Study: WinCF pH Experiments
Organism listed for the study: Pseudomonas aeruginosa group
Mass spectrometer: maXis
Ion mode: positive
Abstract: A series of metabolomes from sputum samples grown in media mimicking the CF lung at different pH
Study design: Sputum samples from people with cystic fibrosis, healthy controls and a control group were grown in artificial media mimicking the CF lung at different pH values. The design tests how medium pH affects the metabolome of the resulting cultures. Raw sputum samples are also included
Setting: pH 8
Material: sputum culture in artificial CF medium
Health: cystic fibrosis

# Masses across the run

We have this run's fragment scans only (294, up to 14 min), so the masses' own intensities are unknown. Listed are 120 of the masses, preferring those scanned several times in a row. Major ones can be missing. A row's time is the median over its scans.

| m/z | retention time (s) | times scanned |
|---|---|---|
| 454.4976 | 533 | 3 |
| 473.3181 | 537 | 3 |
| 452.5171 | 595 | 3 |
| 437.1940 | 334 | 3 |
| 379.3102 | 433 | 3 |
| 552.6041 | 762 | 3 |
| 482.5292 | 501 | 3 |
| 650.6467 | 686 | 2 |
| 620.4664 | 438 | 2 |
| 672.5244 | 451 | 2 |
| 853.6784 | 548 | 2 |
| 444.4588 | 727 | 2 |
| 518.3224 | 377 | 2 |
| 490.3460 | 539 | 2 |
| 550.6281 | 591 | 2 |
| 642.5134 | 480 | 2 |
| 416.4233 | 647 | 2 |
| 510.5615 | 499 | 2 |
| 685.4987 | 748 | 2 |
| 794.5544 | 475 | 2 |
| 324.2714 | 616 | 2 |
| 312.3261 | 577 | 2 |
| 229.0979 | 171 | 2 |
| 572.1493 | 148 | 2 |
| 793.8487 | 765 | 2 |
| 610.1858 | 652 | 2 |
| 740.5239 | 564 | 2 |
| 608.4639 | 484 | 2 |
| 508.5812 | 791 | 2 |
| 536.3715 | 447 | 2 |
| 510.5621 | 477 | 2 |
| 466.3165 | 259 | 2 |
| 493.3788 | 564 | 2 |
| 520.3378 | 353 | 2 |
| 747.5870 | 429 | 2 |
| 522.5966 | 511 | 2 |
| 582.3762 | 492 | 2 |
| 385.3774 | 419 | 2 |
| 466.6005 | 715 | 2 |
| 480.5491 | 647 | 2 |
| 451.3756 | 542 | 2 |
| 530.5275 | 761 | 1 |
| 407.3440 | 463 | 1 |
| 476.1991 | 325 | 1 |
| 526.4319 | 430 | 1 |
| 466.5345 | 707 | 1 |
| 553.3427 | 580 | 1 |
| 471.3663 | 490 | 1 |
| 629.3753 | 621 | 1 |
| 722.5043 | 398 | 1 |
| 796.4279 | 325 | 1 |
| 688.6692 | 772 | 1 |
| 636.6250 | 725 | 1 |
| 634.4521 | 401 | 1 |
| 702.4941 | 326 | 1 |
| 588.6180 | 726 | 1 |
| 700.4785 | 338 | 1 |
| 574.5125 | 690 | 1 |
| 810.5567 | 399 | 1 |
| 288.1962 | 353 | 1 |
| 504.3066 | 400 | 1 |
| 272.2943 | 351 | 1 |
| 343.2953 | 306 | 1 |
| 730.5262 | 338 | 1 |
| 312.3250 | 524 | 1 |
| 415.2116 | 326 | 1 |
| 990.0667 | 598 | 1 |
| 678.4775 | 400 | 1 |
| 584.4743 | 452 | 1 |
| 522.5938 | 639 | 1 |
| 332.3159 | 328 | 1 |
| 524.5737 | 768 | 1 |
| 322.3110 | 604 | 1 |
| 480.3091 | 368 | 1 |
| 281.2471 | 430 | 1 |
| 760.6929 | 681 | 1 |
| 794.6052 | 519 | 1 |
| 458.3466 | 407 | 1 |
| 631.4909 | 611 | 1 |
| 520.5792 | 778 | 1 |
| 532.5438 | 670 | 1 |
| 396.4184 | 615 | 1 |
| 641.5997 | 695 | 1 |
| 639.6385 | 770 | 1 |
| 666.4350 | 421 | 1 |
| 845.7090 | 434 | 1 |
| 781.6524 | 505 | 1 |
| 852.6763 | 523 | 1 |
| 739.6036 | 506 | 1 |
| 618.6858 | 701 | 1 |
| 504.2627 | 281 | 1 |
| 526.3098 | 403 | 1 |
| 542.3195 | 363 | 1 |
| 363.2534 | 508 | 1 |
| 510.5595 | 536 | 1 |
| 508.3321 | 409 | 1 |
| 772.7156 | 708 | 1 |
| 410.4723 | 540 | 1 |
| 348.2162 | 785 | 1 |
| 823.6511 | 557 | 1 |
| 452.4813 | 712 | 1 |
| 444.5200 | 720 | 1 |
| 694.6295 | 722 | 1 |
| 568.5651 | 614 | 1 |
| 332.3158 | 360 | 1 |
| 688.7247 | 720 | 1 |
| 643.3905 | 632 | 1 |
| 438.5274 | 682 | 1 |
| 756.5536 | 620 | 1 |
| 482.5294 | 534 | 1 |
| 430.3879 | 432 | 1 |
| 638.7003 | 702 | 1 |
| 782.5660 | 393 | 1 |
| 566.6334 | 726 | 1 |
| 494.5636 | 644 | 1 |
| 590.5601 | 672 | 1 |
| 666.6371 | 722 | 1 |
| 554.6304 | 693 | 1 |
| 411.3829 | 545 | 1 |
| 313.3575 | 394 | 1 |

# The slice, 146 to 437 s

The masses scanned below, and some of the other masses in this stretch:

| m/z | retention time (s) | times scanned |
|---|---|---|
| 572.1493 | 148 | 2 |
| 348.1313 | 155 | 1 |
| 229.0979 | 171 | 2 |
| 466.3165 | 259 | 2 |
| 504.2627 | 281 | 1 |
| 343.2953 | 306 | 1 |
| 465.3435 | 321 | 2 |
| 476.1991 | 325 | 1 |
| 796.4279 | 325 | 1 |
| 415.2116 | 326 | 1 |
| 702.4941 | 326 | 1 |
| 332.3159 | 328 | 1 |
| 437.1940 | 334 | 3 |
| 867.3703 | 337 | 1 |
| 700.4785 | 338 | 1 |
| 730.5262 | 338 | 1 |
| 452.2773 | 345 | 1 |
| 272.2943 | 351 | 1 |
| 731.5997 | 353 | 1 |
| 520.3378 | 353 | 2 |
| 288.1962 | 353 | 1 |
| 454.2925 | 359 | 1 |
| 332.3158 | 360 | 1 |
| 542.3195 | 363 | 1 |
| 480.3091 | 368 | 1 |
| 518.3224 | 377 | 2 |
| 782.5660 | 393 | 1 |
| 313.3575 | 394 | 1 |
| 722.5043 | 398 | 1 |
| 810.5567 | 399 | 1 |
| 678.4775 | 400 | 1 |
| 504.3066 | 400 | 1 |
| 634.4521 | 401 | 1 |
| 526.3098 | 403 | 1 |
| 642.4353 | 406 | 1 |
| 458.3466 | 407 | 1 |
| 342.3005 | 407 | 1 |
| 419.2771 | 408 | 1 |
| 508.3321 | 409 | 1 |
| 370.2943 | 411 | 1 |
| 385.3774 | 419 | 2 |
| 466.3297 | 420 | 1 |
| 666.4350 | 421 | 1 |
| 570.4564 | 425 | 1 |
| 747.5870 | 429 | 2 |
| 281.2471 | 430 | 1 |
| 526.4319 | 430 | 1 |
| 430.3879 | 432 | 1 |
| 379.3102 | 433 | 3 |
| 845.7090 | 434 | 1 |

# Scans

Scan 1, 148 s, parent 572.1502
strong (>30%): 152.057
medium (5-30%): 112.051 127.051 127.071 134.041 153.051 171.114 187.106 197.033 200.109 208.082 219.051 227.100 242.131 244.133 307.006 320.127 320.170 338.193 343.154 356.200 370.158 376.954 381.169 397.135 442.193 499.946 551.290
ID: Best ion formula, uncertain: C20H27N7O11P+. This scan alone may not settle the call.
Possible structures for C20H26N7O11P [M+H]+ (probability): Cc1cn(C2CC(OP(=O)(O)OCC3OC(n4cnc5c(=O)[nH]c(N)nc54)CC3O)C(CO)O2)c(=O)[nH]c1=O, p=0.24 | Cc1cn(C2CC(CO)C(OP(=O)(O)OCC3OC(n4cnc5c(=O)[nH]c(N)nc54)CC3O)O2)c(=O)[nH]c1=O, p=0.04 | Cc1c2n(c(=O)[nH]c1=O)COC(CO)(COP(=O)(O)OC1CC(n3cnc4c(=O)[nH]c(N)nc43)OC1CO)C2, p=0.03 | none of these, p=0.69
Assigned peaks: 343.154: C14H24N4O4P+ | 338.193: C14H24N7O3+ | 152.057: C5H6N5O+

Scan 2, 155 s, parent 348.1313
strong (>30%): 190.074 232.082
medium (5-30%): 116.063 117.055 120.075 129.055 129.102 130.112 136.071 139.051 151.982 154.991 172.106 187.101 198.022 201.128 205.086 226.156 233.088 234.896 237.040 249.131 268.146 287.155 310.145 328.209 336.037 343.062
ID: Small ions: 129.055 C6H9O3+, 117.055 C5H9O3+. No confident formula. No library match.

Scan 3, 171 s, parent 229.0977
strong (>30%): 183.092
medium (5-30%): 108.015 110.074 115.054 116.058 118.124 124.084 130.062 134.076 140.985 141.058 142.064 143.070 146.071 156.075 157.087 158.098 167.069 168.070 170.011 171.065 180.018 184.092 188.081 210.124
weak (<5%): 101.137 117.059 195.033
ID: Best ion formula, uncertain: C13H13N2O2+.
Assigned peaks: 183.092: C12H11N2+ (CH2O2 lost) | 142.064: C10H8N+ (C3H5NO2 lost) | 115.054: C9H7+ (C4H6N2O2 lost)

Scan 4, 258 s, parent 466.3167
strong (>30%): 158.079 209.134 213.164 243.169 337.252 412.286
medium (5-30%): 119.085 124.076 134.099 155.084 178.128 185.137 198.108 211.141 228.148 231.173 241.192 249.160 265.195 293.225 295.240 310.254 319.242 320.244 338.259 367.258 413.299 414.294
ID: Ion formula C26H44NO6+; adduct and structure open.

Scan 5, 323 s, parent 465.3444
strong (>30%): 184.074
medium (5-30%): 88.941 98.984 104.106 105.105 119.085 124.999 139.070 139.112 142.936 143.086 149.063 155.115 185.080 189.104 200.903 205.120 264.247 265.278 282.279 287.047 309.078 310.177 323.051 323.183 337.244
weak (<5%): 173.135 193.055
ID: Best ion formula, uncertain: C23H50N2O5P+.
Assigned peaks: 310.177: C13H29NO5P+ (C10H21N lost) | 282.279: C18H36NO+ (C5H14NO4P lost) | 184.074: C5H15NO4P+ | 143.086: C11H11+ | 139.112: C9H15O+ | 119.085: C9H11+ | 104.106: C5H14NO+ | 98.984: H4O4P+

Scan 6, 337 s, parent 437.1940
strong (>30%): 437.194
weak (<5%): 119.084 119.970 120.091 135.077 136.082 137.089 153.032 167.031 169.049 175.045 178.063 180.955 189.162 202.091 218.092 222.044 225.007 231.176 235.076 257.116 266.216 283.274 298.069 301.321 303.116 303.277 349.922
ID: Best ion formula, uncertain: C24H30NaO6+.

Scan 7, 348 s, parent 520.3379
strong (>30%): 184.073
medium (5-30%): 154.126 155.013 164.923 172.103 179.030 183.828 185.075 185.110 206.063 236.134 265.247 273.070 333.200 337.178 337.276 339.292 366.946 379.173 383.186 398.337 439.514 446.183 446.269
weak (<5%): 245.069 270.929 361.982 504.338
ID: A weak lead: LPC 18:2, C26H50NO7P, [M+H]+.
Assigned peaks: 339.292: C24H37N+• | 337.178: C15H30O6P+ (C11H21NO lost) | 184.073: C5H15NO4P+

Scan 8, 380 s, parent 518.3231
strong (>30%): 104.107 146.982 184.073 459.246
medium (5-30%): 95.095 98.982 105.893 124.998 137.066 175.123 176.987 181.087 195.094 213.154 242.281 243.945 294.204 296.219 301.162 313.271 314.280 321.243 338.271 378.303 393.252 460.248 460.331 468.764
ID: Best ion formula, uncertain: C24H50NNaO7P+. Likely class: Glycerophospholipids.
Assigned peaks: 459.246: C21H41NaO7P+ (C3H9N lost) | 296.219: C15H31NNaO3+ | 294.204: C15H29NNaO3+ | 181.087: C10H13O3+ | 146.982: C2H5NaO4P+ | 104.107: C5H14NO+

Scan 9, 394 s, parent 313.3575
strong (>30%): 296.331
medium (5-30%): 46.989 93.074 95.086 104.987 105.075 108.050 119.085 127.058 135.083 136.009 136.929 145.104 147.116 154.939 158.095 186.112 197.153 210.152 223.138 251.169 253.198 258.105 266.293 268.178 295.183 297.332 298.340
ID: Best ion formula, uncertain: C20H45N2+.
Assigned peaks: 296.331: C20H42N+ (NH3 lost) | 95.086: C7H11+

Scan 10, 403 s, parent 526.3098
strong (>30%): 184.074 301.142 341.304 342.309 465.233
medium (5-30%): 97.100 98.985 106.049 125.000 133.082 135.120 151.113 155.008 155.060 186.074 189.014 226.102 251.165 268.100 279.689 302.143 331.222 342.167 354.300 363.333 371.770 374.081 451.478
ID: Small ions: 106.049 C3H8NO3+, 97.100 C7H13+. No confident formula. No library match.

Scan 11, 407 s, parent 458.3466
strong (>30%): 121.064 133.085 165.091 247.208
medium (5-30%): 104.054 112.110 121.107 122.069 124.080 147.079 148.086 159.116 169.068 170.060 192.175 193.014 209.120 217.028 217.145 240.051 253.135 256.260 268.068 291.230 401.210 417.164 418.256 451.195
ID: Best ion formula, uncertain: C25H48NO6+. Much of the strong signal is not assigned to this ion.

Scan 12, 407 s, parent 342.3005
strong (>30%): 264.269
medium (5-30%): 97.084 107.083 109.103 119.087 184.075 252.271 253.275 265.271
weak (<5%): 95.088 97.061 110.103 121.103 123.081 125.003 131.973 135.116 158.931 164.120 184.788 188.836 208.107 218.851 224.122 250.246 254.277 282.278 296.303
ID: A weak lead: Cer 20:1;O2, C20H39NO3, [M+H]+.
Assigned peaks: 282.278: C18H36NO+ (C2H4O2 lost) | 264.269: C18H34N+ (C2H6O3 lost)

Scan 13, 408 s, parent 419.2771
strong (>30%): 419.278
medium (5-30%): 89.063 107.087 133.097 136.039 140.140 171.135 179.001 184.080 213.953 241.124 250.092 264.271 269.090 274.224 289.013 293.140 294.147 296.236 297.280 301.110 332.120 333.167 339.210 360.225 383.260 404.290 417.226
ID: Best ion formula, uncertain: C23H40NaO5+. This ion alone may not settle the call.

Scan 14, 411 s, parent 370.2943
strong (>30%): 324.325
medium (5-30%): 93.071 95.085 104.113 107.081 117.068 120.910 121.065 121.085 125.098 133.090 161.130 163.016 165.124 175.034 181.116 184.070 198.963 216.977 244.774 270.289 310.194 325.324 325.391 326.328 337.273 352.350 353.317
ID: Best ion formula, uncertain: C21H40NO4+. Much of the strong signal is not assigned to this ion.

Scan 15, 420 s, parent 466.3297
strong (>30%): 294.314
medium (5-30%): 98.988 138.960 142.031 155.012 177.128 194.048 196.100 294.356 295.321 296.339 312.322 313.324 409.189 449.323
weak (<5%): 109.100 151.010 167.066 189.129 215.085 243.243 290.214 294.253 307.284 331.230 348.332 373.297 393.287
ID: Probably LPE O-18:1, C23H48NO6P, as [M+H]+.
Assigned peaks: 294.314: C20H40N+ (C3H9O6P lost) | 177.128: C12H17O+

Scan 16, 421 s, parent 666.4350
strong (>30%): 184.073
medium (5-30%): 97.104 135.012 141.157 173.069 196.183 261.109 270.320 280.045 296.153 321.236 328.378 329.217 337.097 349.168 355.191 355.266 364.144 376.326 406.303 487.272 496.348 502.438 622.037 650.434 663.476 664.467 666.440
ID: Best ion formula, uncertain: C33H65NO10P+.

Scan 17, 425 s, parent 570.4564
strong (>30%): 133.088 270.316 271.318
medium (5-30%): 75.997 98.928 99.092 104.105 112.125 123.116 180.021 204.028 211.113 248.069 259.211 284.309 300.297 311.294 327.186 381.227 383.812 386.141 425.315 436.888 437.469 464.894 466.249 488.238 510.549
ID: Best ion formula, uncertain: C29H64NO9+. This scan alone may not settle the call. Much of the strong signal is not assigned to this ion.

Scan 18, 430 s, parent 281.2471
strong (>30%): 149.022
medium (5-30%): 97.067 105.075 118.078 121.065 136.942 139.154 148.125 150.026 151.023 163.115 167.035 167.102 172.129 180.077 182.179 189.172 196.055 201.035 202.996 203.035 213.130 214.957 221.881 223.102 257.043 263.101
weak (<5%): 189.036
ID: Best ion formula, uncertain: C18H33O2+. This scan alone may not settle the call. Much of the strong signal is not assigned to this ion.

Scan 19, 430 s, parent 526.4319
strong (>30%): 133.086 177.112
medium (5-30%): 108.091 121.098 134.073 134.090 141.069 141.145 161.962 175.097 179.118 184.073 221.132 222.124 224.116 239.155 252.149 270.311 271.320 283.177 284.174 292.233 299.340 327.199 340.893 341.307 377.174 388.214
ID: Likely formula C27H56O8 ([M+NH4]+, ion C27H60NO8+). This scan alone may not settle the call.
Possible structures for C27H56O8 [M+NH4]+ (probability): CCCCCCCCCCCCCOCCOCCOCCOCCOCCOCCOCCO, p=0.15 | CCCCCCCCCCCC(C)OCCOCCOCCOCCOCCOCCOCCO (in silico), p=0.08 | none of these, p=0.77
Assigned peaks: 327.199: C14H31O8+ (C13H29N lost) | 175.097: C8H15O4+ | 141.069: C11H9+ | 134.073: C9H10O+•

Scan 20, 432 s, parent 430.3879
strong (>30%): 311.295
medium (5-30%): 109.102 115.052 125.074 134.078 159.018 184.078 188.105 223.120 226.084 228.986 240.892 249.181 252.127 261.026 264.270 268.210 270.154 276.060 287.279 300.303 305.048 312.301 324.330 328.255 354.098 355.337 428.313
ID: Best ion formula, uncertain: C25H52NO4+.

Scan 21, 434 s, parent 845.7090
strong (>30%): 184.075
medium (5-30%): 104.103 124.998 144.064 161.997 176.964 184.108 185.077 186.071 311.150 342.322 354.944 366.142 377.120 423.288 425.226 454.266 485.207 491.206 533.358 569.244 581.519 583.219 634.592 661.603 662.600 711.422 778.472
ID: Probably PC O-40:2, C48H94NO7P, as [M+NH4]+.
Assigned peaks: 661.603: C38H82N2O4P+ (C10H16O3 lost) | 533.358: C28H54O7P+ | 184.075: C12H10NO+ | 144.064: C6H10NO3+ | 124.998: C4HN2O3+

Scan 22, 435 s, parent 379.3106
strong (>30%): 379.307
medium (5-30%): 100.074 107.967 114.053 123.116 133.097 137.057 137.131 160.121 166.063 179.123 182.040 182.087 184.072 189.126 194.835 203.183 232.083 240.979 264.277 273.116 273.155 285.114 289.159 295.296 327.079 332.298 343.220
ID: Small ions: 123.116 C9H15+. No confident formula. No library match.

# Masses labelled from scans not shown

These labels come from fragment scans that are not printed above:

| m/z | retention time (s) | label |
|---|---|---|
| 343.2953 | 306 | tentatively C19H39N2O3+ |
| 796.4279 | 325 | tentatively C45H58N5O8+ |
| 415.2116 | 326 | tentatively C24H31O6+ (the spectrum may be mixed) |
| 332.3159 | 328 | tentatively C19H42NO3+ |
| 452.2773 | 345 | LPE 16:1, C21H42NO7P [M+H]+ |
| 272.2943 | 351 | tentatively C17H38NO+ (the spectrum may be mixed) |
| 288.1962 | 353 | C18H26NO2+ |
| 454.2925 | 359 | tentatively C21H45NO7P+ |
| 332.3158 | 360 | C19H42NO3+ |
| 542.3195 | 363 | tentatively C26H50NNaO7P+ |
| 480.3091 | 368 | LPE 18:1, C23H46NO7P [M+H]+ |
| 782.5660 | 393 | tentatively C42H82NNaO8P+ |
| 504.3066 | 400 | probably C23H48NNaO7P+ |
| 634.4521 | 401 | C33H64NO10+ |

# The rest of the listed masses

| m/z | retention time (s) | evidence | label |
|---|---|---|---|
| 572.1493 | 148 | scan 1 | tentatively C20H27N7O11P+ |
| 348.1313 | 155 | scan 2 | no label |
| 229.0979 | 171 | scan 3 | tentatively C13H13N2O2+ |
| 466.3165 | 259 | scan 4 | probably C26H44NO6+ |
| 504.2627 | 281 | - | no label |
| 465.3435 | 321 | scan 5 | tentatively C23H50N2O5P+ |
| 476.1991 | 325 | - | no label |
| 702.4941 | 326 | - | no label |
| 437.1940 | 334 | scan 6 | tentatively C24H30NaO6+ |
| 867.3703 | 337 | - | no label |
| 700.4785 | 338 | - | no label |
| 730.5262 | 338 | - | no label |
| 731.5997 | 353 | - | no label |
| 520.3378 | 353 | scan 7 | tentatively LPC 18:2, C26H50NO7P [M+H]+ |
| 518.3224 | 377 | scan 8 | tentatively C24H50NNaO7P+ |
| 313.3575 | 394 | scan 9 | tentatively C20H45N2+ |
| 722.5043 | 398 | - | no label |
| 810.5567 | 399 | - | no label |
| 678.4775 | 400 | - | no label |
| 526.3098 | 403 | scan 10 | no label |
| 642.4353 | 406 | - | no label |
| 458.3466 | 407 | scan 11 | tentatively C25H48NO6+ (the spectrum may be mixed) |
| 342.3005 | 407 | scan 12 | tentatively Cer 20:1;O2, C20H39NO3 [M+H]+ |
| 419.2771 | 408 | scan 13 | tentatively C23H40NaO5+ |
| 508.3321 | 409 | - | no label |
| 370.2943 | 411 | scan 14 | tentatively C21H40NO4+ (the spectrum may be mixed) |
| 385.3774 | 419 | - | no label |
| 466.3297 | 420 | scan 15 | likely LPE O-18:1, C23H48NO6P [M+H]+ |
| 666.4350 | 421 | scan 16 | tentatively C33H65NO10P+ |
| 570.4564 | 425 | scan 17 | tentatively C29H64NO9+ (the spectrum may be mixed) |
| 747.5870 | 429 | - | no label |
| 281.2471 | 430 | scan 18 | tentatively C18H33O2+ (the spectrum may be mixed) |
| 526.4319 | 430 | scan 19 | probably C27H56O8 [M+NH4]+ |
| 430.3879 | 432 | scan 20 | tentatively C25H52NO4+ |
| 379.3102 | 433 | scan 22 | no label |
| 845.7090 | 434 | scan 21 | likely PC O-40:2, C48H94NO7P [M+NH4]+ |